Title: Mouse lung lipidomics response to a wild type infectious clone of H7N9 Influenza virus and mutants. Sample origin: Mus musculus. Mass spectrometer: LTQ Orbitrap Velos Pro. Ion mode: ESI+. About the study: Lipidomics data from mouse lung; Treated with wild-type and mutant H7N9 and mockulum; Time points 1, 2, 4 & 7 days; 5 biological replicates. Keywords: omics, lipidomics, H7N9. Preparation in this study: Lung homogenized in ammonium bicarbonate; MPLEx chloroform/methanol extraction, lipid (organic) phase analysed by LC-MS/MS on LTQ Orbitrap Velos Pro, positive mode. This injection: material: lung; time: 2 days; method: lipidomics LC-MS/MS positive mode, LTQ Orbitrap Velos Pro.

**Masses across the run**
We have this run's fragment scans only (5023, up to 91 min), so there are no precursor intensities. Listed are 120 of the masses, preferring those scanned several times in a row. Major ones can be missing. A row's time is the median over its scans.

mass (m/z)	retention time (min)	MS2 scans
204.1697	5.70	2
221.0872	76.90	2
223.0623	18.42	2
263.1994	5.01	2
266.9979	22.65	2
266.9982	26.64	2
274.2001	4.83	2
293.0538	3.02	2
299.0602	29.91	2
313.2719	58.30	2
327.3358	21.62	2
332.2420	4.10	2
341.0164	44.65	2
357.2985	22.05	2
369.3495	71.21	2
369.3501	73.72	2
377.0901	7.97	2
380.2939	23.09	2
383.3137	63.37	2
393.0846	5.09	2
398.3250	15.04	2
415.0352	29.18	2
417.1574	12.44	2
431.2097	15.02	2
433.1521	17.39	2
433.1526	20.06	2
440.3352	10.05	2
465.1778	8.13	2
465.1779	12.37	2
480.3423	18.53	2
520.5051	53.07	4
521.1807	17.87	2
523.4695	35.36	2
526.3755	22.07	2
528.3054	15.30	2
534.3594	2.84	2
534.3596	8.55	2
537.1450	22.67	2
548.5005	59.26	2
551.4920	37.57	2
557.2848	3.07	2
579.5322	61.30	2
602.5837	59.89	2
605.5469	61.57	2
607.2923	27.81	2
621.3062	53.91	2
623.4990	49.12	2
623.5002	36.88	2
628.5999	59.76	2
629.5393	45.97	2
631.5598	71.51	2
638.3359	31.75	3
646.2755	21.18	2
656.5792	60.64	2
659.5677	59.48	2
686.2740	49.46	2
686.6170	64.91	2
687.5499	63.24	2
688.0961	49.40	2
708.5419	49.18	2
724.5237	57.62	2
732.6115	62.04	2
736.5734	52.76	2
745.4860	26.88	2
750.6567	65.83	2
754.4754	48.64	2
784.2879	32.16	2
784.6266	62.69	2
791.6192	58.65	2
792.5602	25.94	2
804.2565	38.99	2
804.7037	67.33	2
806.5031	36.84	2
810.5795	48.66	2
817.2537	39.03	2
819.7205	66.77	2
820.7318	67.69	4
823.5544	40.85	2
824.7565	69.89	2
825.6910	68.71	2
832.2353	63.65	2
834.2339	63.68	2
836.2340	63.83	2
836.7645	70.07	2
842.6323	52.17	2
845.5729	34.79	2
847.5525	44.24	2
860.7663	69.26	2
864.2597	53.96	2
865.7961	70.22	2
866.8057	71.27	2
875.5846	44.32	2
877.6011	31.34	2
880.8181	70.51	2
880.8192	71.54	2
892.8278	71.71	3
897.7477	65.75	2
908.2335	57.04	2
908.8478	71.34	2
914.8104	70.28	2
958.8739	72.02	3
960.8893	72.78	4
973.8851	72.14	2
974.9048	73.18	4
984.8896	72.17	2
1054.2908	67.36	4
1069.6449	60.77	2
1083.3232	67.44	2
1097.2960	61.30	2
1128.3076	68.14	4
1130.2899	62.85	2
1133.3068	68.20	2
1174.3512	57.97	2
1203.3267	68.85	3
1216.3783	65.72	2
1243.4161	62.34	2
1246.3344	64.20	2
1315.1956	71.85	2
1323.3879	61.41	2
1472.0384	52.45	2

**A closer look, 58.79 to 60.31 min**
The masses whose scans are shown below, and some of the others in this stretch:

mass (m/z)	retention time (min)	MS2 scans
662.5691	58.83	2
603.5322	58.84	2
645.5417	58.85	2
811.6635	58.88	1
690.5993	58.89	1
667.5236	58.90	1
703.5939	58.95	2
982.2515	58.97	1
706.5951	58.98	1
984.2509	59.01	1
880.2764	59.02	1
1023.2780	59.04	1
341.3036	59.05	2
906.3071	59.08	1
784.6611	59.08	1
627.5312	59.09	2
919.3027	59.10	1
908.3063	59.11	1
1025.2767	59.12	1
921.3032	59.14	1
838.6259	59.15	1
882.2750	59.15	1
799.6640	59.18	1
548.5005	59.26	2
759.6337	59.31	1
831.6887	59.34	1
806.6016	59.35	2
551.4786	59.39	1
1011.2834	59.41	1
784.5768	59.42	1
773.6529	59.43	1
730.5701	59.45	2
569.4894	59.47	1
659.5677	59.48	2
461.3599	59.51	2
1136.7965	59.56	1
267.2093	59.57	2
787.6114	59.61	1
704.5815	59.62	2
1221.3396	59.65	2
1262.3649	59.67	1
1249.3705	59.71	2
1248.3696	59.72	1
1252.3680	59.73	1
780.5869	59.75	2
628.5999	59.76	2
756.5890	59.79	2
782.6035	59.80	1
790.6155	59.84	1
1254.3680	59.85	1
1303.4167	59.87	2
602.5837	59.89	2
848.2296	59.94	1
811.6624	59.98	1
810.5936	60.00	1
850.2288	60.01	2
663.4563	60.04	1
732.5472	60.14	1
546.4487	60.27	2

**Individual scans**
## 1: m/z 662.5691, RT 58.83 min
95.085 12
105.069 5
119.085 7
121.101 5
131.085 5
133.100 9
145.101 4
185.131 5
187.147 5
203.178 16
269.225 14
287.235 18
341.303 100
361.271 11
Ion C41H76NO5+, likely [M+NH4]+ of C41H72O5; structure open. Class: Glycerolipids.
Peaks: m/z 95.085 C7H11+; m/z 105.069 C8H9+; m/z 119.085 C9H11+; m/z 121.101 C9H13+; m/z 131.085 C10H11+; m/z 133.100 C10H13+; m/z 145.101 C11H13+; m/z 185.131 C14H17+; m/z 187.147 C14H19+; m/z 203.178 C15H23+; m/z 269.225 C20H29+; m/z 287.235 C20H31O+; m/z 341.303 C21H41O3+; m/z 361.271 C23H37O3+

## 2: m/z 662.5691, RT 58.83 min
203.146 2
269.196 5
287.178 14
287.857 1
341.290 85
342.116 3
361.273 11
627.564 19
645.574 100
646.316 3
Tentative composition C41H76NO5+.

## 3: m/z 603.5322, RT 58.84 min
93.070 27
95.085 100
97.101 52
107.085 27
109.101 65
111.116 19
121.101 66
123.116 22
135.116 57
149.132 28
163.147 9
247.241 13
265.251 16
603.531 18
Ion C39H71O4+, likely [M+H-H2O]+ of C39H72O5; structure open. Class: Glycerolipids.
Peaks: m/z 93.070 C7H9+; m/z 95.085 C7H11+; m/z 97.101 C7H13+; m/z 107.085 C8H11+; m/z 109.101 C8H13+; m/z 111.116 C8H15+; m/z 121.101 C9H13+; m/z 123.116 C9H15+; m/z 135.116 C10H15+; m/z 149.132 C11H17+; m/z 163.147 C12H19+; m/z 247.241 C18H31+; m/z 265.251 C18H33O+; m/z 603.531 precursor

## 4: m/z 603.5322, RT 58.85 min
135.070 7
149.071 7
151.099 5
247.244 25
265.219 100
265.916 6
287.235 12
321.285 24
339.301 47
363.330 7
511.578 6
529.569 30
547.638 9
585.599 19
The ion is C39H71O4+. A better scan would help confirm this. Some main peaks are unassigned, so the spectrum may be mixed.

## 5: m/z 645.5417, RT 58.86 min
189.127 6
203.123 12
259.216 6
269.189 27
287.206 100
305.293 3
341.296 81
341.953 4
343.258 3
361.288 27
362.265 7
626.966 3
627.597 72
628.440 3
Comes out with scan 1, and the two masses fit one molecule, C41H72O5, as [M+NH4]+ there and [M+H]+ here. So this ion is probably C41H73O5+.

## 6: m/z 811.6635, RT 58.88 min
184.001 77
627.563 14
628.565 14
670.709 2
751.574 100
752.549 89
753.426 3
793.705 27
Tentative composition C47H92N2O6P+. A better scan would help confirm this. Some main peaks are unassigned, so the spectrum may be mixed.

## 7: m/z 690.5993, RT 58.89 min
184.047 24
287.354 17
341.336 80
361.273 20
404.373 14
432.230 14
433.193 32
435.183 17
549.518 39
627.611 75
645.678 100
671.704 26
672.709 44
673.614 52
The ion is C43H80NO5+. A better scan would help confirm this. Some main peaks are unassigned, so the spectrum may be mixed.

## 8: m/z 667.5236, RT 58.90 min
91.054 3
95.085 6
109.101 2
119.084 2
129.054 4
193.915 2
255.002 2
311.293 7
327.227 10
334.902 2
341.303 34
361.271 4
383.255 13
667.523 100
Elutes with scan 1, and together they fit one molecule, C41H72O5, as [M+NH4]+ there and [M+Na]+ here. The ion is then C41H72NaO5+.
Peaks: m/z 91.054 C7H7+; m/z 95.085 C7H11+; m/z 109.101 C8H13+; m/z 119.084 C9H11+; m/z 129.054 C6H9O3+; m/z 311.293 C20H39O2+; m/z 327.227 C20H32NaO2+; m/z 341.303 C21H41O3+; m/z 383.255 C23H36NaO3+; m/z 667.523 precursor

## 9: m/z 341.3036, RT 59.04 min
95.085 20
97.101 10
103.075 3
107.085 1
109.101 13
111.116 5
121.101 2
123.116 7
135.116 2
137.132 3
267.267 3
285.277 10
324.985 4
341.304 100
The ion is C21H41O3+. Class: Glycerolipids. Possibly formed in the source.
Peaks: m/z 95.085 C7H11+; m/z 97.101 C7H13+; m/z 103.075 C5H11O2+; m/z 107.085 C8H11+; m/z 109.101 C8H13+; m/z 111.116 C8H15+; m/z 121.101 C9H13+; m/z 123.116 C9H15+; m/z 135.116 C10H15+; m/z 137.132 C10H17+; m/z 267.267 C18H35O+; m/z 285.277 C18H37O2+; m/z 341.304 precursor

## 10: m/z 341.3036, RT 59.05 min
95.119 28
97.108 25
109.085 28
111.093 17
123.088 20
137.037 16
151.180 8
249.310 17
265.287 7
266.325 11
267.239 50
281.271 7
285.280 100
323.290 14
Tentative composition C21H41O3+. A better scan would help confirm this. Some main peaks are unassigned, so the spectrum may be mixed.

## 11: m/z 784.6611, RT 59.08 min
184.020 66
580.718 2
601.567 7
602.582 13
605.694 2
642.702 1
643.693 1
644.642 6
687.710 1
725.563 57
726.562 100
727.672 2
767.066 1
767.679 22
Tentative composition C46H90NO8+. A better scan would help confirm this. Some main peaks are unassigned, so the spectrum may be mixed.

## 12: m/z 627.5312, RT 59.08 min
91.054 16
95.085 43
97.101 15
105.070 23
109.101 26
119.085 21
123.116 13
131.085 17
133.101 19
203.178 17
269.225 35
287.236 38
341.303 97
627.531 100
Tentative composition C41H71O4+.
Peaks: m/z 91.054 C7H7+; m/z 95.085 C7H11+; m/z 97.101 C7H13+; m/z 105.070 C8H9+; m/z 109.101 C8H13+; m/z 119.085 C9H11+; m/z 123.116 C9H15+; m/z 131.085 C10H11+; m/z 133.101 C10H13+; m/z 203.178 C15H23+; m/z 269.225 C20H29+; m/z 287.236 C20H31O+; m/z 341.303 C21H41O3+; m/z 627.531 precursor

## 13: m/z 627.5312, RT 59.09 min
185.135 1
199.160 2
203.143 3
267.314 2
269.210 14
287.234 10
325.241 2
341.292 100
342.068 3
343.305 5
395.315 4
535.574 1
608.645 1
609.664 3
Tentative composition C41H71O4+. A better scan would help confirm this. Some main peaks are unassigned, so the spectrum may be mixed.

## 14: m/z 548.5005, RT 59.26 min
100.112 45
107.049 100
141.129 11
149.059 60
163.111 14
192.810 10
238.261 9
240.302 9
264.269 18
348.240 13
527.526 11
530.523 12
The ion is C35H66NO3+.
Peaks: m/z 107.049 C7H7O+; m/z 149.059 C9H9O2+; m/z 163.111 C11H15O+; m/z 264.269 C18H34N+

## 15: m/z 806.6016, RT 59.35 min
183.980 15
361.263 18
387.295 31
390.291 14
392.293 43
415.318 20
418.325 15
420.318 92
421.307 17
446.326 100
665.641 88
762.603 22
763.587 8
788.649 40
Tentative composition C47H85NO7P+.

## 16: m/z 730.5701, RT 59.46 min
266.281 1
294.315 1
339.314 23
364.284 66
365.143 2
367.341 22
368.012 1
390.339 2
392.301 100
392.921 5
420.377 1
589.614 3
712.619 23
Tentative composition C41H81NO7P+.

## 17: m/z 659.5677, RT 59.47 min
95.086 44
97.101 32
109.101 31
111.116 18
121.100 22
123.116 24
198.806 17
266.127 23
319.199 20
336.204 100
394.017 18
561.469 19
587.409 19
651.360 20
Fragments with one fitting formula: 123.116 C9H15+, 121.100 C9H13+, 111.116 C8H15+, 109.101 C8H13+, 97.101 C7H13+, 95.086 C7H11+. Formula: undetermined. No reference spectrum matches.

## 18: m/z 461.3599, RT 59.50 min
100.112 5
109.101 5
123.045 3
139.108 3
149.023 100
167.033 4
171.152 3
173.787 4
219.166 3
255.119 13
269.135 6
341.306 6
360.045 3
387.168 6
Ion C29H49O4+, likely [M+H]+ of C29H48O4; structure open. Class: Benzene and substituted derivatives.
Peaks: m/z 109.101 C8H13+; m/z 149.023 C8H5O3+
Possible structures for C29H48O4 [M+H]+ (probability): 1-O-decyl 2-O-undecyl benzene-1,2-dicarboxylate, CCCCCCCCCCCOC(=O)c1ccccc1C(=O)OCCCCCCCCCC, p=0.16; 2-henicosoxycarbonylbenzoic acid, CCCCCCCCCCCCCCCCCCCCCOC(=O)c1ccccc1C(=O)O, p=0.10; 2-O-heptan-2-yl 1-O-tetradecyl benzene-1,2-dicarboxylate, CCCCCCCCCCCCCCOC(=O)c1ccccc1C(=O)OC(C)CCCCC, p=0.03; something else, p=0.71

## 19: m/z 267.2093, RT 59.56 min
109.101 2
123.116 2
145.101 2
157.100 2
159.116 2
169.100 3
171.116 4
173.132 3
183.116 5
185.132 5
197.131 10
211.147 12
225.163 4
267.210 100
The ion is C20H27+.
Peaks: m/z 109.101 C8H13+; m/z 123.116 C9H15+; m/z 145.101 C11H13+; m/z 157.100 C12H13+; m/z 159.116 C12H15+; m/z 169.100 C13H13+; m/z 171.116 C13H15+; m/z 173.132 C13H17+; m/z 183.116 C14H15+; m/z 185.132 C14H17+; m/z 197.131 C15H17+; m/z 211.147 C16H19+; m/z 225.163 C17H21+; m/z 267.210 precursor

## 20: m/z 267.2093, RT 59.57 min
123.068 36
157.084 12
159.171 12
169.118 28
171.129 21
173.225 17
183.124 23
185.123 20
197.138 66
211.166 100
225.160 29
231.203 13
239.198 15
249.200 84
The ion is C20H27+. A better scan would help confirm this. Some main peaks are unassigned, so the spectrum may be mixed.

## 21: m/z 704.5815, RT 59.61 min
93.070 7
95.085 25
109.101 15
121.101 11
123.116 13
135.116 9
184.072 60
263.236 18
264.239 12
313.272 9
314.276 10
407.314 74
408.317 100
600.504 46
Fragments with one fitting formula: 135.116 C10H15+, 123.116 C9H15+, 121.101 C9H13+, 109.101 C8H13+, 95.085 C7H11+, 93.070 C7H9+. Formula: undetermined. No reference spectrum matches.

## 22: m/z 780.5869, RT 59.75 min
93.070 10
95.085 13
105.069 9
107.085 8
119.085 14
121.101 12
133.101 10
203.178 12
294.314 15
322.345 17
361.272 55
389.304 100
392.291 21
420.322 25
The ion is C45H83NO7P+. Class: Glycerophospholipids.
Peaks: m/z 93.070 C7H9+; m/z 95.085 C7H11+; m/z 105.069 C8H9+; m/z 107.085 C8H11+; m/z 119.085 C9H11+; m/z 121.101 C9H13+; m/z 133.101 C10H13+; m/z 203.178 C15H23+; m/z 294.314 C20H40N+; m/z 322.345 C22H44N+; m/z 361.272 C23H37O3+; m/z 389.304 C25H41O3+; m/z 392.291 C20H43NO4P+; m/z 420.322 C22H47NO4P+

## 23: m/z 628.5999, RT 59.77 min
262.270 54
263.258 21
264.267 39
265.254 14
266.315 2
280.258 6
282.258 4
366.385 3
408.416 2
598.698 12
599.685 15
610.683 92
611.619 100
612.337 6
The fragments point to ceramide: Cer 18:1;O2/24:2, C42H79NO3, [M+H-H2O]+. Double-bond positions are not determined.
Peaks: m/z 264.267 C18H34N+

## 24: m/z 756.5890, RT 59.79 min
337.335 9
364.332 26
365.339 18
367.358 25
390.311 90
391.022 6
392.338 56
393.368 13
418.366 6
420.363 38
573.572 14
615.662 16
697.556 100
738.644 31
Tentative composition C43H83NO7P+. A better scan would help confirm this.

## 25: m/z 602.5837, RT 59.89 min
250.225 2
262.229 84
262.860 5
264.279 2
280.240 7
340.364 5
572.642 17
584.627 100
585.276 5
The ion is C40H76NO2+. A better scan would help confirm this. Some main peaks are unassigned, so the spectrum may be mixed.

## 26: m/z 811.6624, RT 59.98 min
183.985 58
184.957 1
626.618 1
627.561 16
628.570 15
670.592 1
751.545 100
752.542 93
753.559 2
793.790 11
Tentative composition C47H92N2O6P+. Another ion of the same compound would help confirm this. Some main peaks are unassigned, so the spectrum may be mixed.

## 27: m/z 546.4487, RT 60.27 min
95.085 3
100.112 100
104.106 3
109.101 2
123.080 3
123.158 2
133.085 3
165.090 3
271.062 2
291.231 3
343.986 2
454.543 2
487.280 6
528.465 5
The ion is C34H60NO4+.
Peaks: m/z 100.112 C6H14N+

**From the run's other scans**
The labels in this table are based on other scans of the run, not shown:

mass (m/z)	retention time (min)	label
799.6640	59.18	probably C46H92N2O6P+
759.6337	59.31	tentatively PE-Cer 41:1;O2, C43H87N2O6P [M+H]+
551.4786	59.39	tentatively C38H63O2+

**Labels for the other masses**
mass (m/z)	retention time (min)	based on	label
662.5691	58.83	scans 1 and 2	probably C41H72O5 [M+NH4]+
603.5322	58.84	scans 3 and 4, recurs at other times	probably C39H72O5 [M+H-H2O]+ (perhaps background, or a peak's tail)
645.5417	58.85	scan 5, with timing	probably [M+H]+ of the molecule that gives 662.5691 (C41H72O5)
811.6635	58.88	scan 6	tentatively C47H92N2O6P+ (the spectrum may be mixed)
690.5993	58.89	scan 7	probably C43H80NO5+ (the spectrum may be mixed)
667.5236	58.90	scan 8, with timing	probably [M+Na]+ of the molecule that gives 662.5691 (C41H72O5)
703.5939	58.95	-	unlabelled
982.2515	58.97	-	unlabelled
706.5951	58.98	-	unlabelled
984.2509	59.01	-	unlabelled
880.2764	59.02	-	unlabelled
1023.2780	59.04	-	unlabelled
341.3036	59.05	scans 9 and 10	C21H41O3+
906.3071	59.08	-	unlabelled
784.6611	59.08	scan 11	tentatively C46H90NO8+ (the spectrum may be mixed)
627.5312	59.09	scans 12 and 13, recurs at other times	tentatively C41H71O4+ (perhaps background, or a peak's tail)
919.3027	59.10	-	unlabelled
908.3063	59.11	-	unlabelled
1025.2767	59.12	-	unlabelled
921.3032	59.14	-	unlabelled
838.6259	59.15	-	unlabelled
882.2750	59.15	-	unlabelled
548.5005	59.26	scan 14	C35H66NO3+
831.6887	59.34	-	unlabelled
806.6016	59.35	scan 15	tentatively C47H85NO7P+
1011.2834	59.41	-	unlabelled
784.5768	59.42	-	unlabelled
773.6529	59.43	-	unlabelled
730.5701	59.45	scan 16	tentatively C41H81NO7P+
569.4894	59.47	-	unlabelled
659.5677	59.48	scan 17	unlabelled
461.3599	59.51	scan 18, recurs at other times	probably C29H48O4 [M+H]+ (perhaps background, or a peak's tail)
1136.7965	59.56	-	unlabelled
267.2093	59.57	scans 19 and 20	C20H27+
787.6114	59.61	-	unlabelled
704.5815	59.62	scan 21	unlabelled
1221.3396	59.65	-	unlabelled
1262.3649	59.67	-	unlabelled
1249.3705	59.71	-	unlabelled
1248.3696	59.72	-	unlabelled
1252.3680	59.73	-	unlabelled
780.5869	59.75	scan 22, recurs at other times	C45H83NO7P+ (perhaps background, or a peak's tail)
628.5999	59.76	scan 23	Cer 18:1;O2/24:2, C42H79NO3 [M+H-H2O]+
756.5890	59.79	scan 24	tentatively C43H83NO7P+
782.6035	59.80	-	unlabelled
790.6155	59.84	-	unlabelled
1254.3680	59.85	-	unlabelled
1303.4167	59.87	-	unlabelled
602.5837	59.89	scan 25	probably C40H76NO2+ (the spectrum may be mixed)
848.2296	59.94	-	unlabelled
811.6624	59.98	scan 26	tentatively C47H92N2O6P+ (the spectrum may be mixed)
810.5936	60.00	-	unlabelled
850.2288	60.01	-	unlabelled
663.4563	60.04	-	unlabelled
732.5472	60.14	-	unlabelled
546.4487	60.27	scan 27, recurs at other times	C34H60NO4+ (perhaps background, or a peak's tail)

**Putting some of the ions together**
- At 58.83 min, 3 masses probably come from one molecule, C41H72O5: 662.5691 [M+NH4]+, 645.5417 [M+H]+ and 667.5236 [M+Na]+.